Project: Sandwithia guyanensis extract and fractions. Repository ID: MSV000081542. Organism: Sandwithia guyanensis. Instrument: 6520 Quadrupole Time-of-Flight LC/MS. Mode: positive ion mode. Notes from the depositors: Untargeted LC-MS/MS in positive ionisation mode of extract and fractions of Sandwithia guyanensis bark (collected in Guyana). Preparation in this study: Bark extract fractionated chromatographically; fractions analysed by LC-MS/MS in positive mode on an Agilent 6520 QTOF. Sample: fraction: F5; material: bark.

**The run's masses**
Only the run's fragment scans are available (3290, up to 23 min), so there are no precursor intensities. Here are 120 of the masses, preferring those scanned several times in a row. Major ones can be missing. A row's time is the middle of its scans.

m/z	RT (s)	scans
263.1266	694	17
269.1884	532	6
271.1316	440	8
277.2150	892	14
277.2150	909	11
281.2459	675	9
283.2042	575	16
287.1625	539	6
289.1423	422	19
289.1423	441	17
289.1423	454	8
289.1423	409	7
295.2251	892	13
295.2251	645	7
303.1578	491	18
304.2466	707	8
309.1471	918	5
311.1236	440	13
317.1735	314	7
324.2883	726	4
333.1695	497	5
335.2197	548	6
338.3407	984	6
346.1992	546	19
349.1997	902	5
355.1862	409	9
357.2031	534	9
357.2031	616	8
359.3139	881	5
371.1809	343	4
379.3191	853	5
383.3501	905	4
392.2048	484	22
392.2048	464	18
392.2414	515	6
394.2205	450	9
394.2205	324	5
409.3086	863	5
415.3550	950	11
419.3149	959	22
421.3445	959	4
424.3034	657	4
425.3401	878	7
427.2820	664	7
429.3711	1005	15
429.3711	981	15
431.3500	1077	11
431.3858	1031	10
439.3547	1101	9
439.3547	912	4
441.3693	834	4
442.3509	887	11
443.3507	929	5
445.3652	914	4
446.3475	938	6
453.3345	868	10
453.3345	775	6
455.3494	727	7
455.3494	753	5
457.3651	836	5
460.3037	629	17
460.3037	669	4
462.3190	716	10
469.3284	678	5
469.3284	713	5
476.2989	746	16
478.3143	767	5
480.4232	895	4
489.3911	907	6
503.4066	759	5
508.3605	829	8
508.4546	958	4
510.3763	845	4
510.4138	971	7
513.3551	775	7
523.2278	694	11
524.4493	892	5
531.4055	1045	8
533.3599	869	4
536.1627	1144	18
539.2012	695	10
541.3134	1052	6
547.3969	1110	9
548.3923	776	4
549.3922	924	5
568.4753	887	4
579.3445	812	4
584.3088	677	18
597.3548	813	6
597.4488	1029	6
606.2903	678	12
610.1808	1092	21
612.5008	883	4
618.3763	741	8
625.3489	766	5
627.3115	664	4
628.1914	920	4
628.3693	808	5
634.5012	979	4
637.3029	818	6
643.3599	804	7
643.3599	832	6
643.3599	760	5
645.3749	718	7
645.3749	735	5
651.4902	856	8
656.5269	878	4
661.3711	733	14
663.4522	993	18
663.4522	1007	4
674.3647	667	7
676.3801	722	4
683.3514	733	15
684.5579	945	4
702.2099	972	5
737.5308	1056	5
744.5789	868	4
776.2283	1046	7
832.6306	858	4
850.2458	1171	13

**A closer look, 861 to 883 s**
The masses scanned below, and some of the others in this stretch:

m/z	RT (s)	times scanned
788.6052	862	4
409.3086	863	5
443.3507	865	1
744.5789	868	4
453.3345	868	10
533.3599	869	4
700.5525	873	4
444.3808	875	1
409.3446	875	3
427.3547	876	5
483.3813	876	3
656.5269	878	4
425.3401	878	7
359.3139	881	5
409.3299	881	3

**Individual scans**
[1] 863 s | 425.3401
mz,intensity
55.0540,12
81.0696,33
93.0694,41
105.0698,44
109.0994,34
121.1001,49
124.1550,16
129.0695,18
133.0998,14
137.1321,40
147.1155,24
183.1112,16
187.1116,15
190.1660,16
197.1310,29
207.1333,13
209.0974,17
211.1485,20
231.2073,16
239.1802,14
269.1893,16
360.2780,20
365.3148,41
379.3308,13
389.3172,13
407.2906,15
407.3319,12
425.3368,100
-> Precursor loses H2O to 407.3319. Small ions: 137.1321 C10H17+, 129.0695 C10H9+, 105.0698 C8H9+, 93.0694 C7H9+, 81.0696 C6H9+, 55.0540 C4H7+.

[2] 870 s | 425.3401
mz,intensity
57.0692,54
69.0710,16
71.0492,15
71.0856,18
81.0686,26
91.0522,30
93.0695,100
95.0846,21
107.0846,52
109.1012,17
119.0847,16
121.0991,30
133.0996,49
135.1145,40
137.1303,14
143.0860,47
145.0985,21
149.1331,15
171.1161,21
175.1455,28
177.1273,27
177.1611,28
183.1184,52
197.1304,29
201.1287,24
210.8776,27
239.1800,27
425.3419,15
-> Tentative composition C29H45O2+.

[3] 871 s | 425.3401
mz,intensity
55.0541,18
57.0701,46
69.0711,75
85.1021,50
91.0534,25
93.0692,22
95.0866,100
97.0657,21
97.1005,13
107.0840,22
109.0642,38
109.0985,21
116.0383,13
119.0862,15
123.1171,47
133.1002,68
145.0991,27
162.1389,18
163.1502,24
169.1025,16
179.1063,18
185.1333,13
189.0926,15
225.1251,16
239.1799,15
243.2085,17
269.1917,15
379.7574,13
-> Tentative composition C29H45O2+.

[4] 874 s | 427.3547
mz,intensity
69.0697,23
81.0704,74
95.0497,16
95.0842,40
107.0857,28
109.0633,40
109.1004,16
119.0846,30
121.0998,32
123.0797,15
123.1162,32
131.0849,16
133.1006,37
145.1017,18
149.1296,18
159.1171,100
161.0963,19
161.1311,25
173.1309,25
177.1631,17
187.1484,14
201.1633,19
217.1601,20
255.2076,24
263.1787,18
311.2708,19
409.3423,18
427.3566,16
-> The ion is C29H47O2+.
Assigned peaks: 69.0697 C5H9+; 81.0704 C6H9+; 95.0497 C6H7O+; 107.0857 C8H11+; 109.1004 C8H13+; 119.0846 C9H11+; 123.0797 C8H11O+; 123.1162 C9H15+; 131.0849 C10H11+; 133.1006 C10H13+; 145.1017 C11H13+; 159.1171 C12H15+; 161.0963 C11H13O+; 177.1631 C13H21+; 187.1484 C14H19+; 201.1633 C15H21+; 427.3566 C29H47O2+ (precursor)

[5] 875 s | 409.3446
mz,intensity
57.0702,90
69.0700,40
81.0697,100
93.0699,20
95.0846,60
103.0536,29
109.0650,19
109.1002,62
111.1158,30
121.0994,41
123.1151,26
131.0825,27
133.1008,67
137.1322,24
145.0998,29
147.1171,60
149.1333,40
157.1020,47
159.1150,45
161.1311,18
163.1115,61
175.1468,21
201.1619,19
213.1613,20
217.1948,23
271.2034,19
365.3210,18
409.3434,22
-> Tentative composition C29H45O+.
Assigned peaks: 57.0702 C4H9+; 69.0700 C5H9+; 81.0697 C6H9+; 93.0699 C7H9+; 95.0846 C7H11+; 103.0536 C8H7+; 109.0650 C7H9O+; 133.1008 C10H13+; 137.1322 C10H17+; 147.1171 C11H15+; 149.1333 C11H17+; 157.1020 C12H13+; 163.1115 C11H15O+; 217.1948 C16H25+ (loss of C13H20O); 365.3210 C27H41+ (loss of C2H4O); 409.3434 C29H45O+ (precursor)

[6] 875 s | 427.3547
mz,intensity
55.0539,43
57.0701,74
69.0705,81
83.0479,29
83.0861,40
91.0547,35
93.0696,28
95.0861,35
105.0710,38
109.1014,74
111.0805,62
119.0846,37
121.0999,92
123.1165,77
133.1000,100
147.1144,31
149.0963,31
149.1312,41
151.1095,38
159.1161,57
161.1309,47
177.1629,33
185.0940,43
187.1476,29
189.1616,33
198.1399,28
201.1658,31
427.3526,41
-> The ion is C29H47O2+.
Assigned peaks: 55.0539 C4H7+; 57.0701 C4H9+; 69.0705 C5H9+; 83.0861 C6H11+; 91.0547 C7H7+; 93.0696 C7H9+; 95.0861 C7H11+; 109.1014 C8H13+; 111.0805 C7H11O+; 123.1165 C9H15+; 149.0963 C10H13O+; 159.1161 C12H15+; 177.1629 C13H21+; 187.1476 C14H19+; 198.1399 C15H18+•; 427.3526 C29H47O2+ (precursor)

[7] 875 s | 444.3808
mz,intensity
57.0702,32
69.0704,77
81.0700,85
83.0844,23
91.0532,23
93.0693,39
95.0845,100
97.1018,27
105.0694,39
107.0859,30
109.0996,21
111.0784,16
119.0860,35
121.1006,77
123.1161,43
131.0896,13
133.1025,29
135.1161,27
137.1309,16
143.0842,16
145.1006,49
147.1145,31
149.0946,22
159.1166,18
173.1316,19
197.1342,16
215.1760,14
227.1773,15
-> The ion is C29H50NO2+.
Assigned peaks: 57.0702 C4H9+; 69.0704 C5H9+; 81.0700 C6H9+; 93.0693 C7H9+; 97.1018 C7H13+; 105.0694 C8H9+; 107.0859 C8H11+; 119.0860 C9H11+; 123.1161 C9H15+; 135.1161 C10H15+; 145.1006 C11H13+; 159.1166 C12H15+; 173.1316 C13H17+

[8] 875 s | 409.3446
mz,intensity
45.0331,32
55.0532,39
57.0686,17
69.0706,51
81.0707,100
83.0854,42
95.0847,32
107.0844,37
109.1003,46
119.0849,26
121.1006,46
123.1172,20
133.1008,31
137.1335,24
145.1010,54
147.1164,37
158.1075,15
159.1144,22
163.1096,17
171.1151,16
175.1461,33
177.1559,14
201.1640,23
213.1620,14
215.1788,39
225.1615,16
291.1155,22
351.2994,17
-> The ion is C29H45O+.
Assigned peaks: 45.0331 C2H5O+; 69.0706 C5H9+; 81.0707 C6H9+; 83.0854 C6H11+; 95.0847 C7H11+; 109.1003 C8H13+; 119.0849 C9H11+; 123.1172 C9H15+; 133.1008 C10H13+; 137.1335 C10H17+; 145.1010 C11H13+; 147.1164 C11H15+; 201.1640 C15H21+; 215.1788 C16H23+ (loss of C13H22O)

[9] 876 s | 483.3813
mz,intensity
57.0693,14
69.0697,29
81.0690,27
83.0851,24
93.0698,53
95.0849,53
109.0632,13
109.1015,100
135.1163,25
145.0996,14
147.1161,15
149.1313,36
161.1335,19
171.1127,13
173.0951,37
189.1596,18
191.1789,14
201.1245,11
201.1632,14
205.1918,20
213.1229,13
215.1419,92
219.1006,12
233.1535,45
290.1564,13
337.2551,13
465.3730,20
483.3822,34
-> The ion is C32H51O3+.
Assigned peaks: 57.0693 C4H9+; 69.0697 C5H9+; 81.0690 C6H9+; 83.0851 C6H11+; 93.0698 C7H9+; 95.0849 C7H11+; 109.1015 C8H13+; 135.1163 C10H15+; 147.1161 C11H15+; 161.1335 C12H17+; 191.1789 C14H23+; 201.1632 C15H21+; 233.1535 C15H21O2+; 465.3730 C32H49O2+ (loss of H2O); 483.3822 C32H51O3+ (precursor)

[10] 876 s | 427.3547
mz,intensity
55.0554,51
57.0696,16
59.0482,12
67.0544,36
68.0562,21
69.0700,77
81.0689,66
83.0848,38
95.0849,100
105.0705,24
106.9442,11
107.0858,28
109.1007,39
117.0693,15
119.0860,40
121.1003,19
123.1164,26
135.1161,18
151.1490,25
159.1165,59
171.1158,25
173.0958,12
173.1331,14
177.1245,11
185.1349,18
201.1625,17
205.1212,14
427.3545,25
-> Likely formula C29H46O2 ([M+H]+, ion C29H47O2+). Class: Steroids and steroid derivatives.
Assigned peaks: 57.0696 C4H9+; 59.0482 C3H7O+; 67.0544 C5H7+; 69.0700 C5H9+; 83.0848 C6H11+; 95.0849 C7H11+; 105.0705 C8H9+; 107.0858 C8H11+; 109.1007 C8H13+; 117.0693 C9H9+; 119.0860 C9H11+; 123.1164 C9H15+; 135.1161 C10H15+; 151.1490 C11H19+; 159.1165 C12H15+; 173.0958 C12H13O+; 173.1331 C13H17+; 427.3545 C29H47O2+ (precursor)

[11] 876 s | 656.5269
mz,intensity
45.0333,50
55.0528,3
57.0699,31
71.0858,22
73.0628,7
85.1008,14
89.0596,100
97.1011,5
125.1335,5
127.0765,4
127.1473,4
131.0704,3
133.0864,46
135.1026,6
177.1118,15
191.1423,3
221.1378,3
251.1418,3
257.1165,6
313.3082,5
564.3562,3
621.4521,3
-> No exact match. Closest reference: Polidocanol, CCCCCCCCCCCCOCCOCCOCCOCCOCCOCCOCCOCCOCCO ([M+NH4]+ 600.4681), shifted by +56.0626 (+C4H8). So [M+NH4]+ of C34H70O10. Most simply C4H8 more (longer chain), position undetermined. The link is tentative.
Assigned peaks: 45.0333 C2H5O+; 57.0699 C4H9+; 71.0858 C5H11+; 85.1008 C6H13+; 97.1011 C7H13+; 125.1335 C9H17+; 127.1473 C9H19+; 131.0704 C6H11O3+; 135.1026 C6H15O3+

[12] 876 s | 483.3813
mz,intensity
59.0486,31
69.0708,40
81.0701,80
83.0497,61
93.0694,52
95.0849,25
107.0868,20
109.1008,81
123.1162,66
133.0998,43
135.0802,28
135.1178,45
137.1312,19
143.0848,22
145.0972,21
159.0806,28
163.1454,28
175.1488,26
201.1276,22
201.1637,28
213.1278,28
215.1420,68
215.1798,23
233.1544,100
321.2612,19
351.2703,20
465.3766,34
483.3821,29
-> Likely formula C32H50O3 ([M+H]+, ion C32H51O3+).
Possible structures for C32H50O3 [M+H]+ (probability): C=CC(C#CC#CC(O)C=CCCCCCCC)OC1(C)CCCC2(C)CCC(C(C)(C)O)CC21: 0.04; CCCCCCCCCCCC(=O)OC(=O)C=C(C)C=CC=C(C)C=CC1=C(C)CCCC1(C)C: 0.04; C=CC(O)C#CC#CC(C=CCCCCCCC)OC1(C)CCCC2(C)CCC(C(C)(C)O)CC21: 0.03; none of these: 0.89
Assigned peaks: 59.0486 C3H7O+; 69.0708 C5H9+; 81.0701 C6H9+; 83.0497 C5H7O+; 93.0694 C7H9+; 95.0849 C7H11+; 109.1008 C8H13+; 123.1162 C9H15+; 135.0802 C9H11O+; 135.1178 C10H15+; 143.0848 C11H11+; 159.0806 C11H11O+; 175.1488 C13H19+; 201.1276 C14H17O+; 201.1637 C15H21+; 213.1278 C15H17O+; 215.1798 C16H23+; 233.1544 C15H21O2+; 483.3821 C32H51O3+ (precursor)

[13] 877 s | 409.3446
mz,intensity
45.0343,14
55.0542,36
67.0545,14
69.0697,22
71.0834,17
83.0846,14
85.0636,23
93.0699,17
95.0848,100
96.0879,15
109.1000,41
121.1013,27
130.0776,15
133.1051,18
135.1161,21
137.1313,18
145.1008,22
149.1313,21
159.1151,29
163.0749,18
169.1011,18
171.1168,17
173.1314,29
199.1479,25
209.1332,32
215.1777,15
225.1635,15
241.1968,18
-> Tentative composition C29H45O+.
Assigned peaks: 45.0343 C2H5O+; 55.0542 C4H7+; 67.0545 C5H7+; 69.0697 C5H9+; 83.0846 C6H11+; 93.0699 C7H9+; 95.0848 C7H11+; 130.0776 C10H10+•; 135.1161 C10H15+; 145.1008 C11H13+; 169.1011 C13H13+; 171.1168 C13H15+; 199.1479 C15H19+; 209.1332 C16H17+; 225.1635 C17H21+ (loss of C12H24O)

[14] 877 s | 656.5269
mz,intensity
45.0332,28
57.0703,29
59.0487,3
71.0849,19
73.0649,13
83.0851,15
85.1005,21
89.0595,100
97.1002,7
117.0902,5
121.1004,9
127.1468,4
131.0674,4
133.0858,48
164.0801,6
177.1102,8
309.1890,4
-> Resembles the [M+NH4]+ spectrum of Polidocanol (CCCCCCCCCCCCOCCOCCOCCOCCOCCOCCOCCOCCOCCO, m/z 600.4681); the precursor differs by +C4H8. So [M+NH4]+ of C34H70O10. Suggests C4H8 more (longer chain). Treat the relationship as a lead only.
Assigned peaks: 45.0332 C2H5O+; 57.0703 C4H9+; 71.0849 C5H11+; 73.0649 C4H9O+; 83.0851 C6H11+; 85.1005 C6H13+; 117.0902 C6H13O2+

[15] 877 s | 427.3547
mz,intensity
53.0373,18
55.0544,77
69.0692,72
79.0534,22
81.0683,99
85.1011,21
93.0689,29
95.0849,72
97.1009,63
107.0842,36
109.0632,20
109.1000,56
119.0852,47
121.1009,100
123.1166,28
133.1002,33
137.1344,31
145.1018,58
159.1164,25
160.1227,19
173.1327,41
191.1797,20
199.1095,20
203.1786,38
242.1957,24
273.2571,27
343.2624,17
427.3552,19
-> The ion is C29H47O2+.
Possible structures for C29H46O2 [M+H]+ (probability): CC(C)=CCCC(C)C1CCC2C3=C(CCC21C)C1(C)CCC(O)C(C)(C=O)C1CC3: 0.08; Stigmast-22-ene-3,6-dione, CCC(C=CC(C)C1CCC2C3CC(=O)C4CC(=O)CCC4(C)C3CCC12C)C(C)C: 0.03; none of these: 0.89
Assigned peaks: 55.0544 C4H7+; 69.0692 C5H9+; 79.0534 C6H7+; 85.1011 C6H13+; 95.0849 C7H11+; 97.1009 C7H13+; 119.0852 C9H11+; 123.1166 C9H15+; 145.1018 C11H13+; 159.1164 C12H15+; 173.1327 C13H17+; 191.1797 C14H23+; 203.1786 C15H23+; 273.2571 C20H33+ (loss of C9H14O2); 343.2624 C23H35O2+ (loss of C6H12); 427.3552 C29H47O2+ (precursor)

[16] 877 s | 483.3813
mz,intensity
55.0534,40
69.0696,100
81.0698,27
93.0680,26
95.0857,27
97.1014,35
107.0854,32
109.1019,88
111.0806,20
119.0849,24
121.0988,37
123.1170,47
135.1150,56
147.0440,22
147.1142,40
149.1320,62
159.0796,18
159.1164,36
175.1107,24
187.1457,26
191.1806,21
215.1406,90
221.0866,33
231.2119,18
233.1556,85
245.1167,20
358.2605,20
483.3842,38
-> The ion is C32H51O3+.
Assigned peaks: 55.0534 C4H7+; 69.0696 C5H9+; 81.0698 C6H9+; 95.0857 C7H11+; 97.1014 C7H13+; 107.0854 C8H11+; 109.1019 C8H13+; 111.0806 C7H11O+; 119.0849 C9H11+; 123.1170 C9H15+; 147.0440 C9H7O2+; 149.1320 C11H17+; 159.0796 C11H11O+; 159.1164 C12H15+; 231.2119 C17H27+; 245.1167 C15H17O3+; 483.3842 C32H51O3+ (precursor)

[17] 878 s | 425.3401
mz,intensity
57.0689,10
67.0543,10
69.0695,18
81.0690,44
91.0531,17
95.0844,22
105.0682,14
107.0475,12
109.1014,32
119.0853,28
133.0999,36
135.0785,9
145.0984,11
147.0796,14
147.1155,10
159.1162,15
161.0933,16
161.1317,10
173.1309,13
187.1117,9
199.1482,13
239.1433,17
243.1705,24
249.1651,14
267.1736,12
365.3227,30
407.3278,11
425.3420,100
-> Tentative composition C29H45O2+.

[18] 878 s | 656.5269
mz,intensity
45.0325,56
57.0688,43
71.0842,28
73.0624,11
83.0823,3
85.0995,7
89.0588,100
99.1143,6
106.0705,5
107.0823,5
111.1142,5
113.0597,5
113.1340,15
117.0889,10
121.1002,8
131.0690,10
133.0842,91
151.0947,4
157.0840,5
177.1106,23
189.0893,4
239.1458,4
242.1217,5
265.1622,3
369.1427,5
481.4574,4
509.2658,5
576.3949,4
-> The ion is C34H74NO10+. A better scan would help confirm this.

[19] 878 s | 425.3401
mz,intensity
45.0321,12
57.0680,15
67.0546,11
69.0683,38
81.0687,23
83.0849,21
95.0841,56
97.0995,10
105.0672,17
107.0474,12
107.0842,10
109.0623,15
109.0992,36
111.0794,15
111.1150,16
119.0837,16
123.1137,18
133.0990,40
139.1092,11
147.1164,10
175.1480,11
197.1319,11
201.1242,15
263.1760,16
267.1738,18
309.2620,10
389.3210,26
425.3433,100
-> Tentative composition C29H45O2+.

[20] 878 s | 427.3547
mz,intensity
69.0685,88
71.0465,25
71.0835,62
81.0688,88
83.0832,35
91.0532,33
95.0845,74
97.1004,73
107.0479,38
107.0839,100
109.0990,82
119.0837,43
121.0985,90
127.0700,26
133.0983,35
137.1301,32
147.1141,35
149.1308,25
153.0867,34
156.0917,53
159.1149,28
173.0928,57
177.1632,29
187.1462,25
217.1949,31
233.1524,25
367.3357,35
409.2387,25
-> The ion is C29H47O2+. Much of the strong signal is not assigned to this ion.

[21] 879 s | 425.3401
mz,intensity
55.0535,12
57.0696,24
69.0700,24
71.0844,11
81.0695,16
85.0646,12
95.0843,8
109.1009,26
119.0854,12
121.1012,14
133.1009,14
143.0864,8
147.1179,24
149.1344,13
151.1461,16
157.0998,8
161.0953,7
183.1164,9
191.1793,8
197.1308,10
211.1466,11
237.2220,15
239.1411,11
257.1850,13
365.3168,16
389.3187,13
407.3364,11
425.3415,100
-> The ion is C29H45O2+.
Assigned peaks: 55.0535 C4H7+; 57.0696 C4H9+; 69.0700 C5H9+; 81.0695 C6H9+; 85.0646 C5H9O+; 109.1009 C8H13+; 119.0854 C9H11+; 133.1009 C10H13+; 143.0864 C11H11+; 147.1179 C11H15+; 161.0953 C11H13O+; 183.1164 C14H15+; 191.1793 C14H23+; 237.2220 C16H29O+ (loss of C13H16O); 389.3187 C29H41+ (loss of 2 H2O); 425.3415 C29H45O2+ (precursor)

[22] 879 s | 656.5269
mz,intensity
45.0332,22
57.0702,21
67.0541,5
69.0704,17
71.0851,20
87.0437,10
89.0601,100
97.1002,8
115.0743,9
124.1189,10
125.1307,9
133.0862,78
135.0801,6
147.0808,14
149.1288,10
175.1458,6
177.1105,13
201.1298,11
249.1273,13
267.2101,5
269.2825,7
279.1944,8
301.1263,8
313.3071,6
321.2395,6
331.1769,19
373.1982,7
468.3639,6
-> Likely formula C34H70O10 ([M+NH4]+, ion C34H74NO10+).
Possible structures for C34H70O10 [M+NH4]+ (probability): CCCCCCCCCCCCCCCCOCCOCCOCCOCCOCCOCCOCCOCCOCCO: 0.38; CCCCCCCCOCCOCCOCCOCCOCCOCCOCCOCCOCCOCCCCCCCC: 0.13; none of these: 0.49
Assigned peaks: 45.0332 C2H5O+; 57.0702 C4H9+; 67.0541 C5H7+; 69.0704 C5H9+; 71.0851 C5H11+; 87.0437 C4H7O2+; 135.0801 C9H11O+; 147.0808 C10H11O+; 267.2101 C20H27+; 279.1944 C17H27O3+

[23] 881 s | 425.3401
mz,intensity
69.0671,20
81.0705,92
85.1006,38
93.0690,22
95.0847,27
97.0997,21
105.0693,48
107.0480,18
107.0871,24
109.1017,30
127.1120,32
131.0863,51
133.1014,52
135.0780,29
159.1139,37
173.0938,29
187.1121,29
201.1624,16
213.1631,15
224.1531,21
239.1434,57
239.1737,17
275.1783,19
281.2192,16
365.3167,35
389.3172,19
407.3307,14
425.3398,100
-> The ion is C29H45O2+.
Assigned peaks: 81.0705 C6H9+; 85.1006 C6H13+; 93.0690 C7H9+; 95.0847 C7H11+; 105.0693 C8H9+; 109.1017 C8H13+; 127.1120 C8H15O+; 131.0863 C10H11+; 133.1014 C10H13+; 187.1121 C13H15O+; 213.1631 C16H21+; 239.1434 C17H19O+ (loss of C12H26O); 407.3307 C29H43O+ (loss of H2O); 425.3398 C29H45O2+ (precursor)

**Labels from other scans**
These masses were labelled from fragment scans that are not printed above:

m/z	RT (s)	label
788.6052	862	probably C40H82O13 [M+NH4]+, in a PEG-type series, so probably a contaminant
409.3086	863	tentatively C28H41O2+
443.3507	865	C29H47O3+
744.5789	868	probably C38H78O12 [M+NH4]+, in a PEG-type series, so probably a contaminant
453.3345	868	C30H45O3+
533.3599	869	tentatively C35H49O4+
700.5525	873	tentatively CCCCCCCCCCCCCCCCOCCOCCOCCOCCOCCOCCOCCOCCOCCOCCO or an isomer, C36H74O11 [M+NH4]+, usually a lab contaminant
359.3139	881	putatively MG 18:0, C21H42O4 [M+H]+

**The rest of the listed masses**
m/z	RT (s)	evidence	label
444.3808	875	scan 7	C29H50NO2+
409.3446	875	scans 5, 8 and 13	tentatively C29H45O+
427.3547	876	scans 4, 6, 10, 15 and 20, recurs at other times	probably C29H46O2 [M+H]+ (perhaps background, or a peak's tail)
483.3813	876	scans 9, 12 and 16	probably C32H50O3 [M+H]+
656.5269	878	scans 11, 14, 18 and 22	probably C34H70O10 [M+NH4]+, in a PEG-type series, so probably a contaminant
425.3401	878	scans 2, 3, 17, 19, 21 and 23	tentatively C29H45O2+
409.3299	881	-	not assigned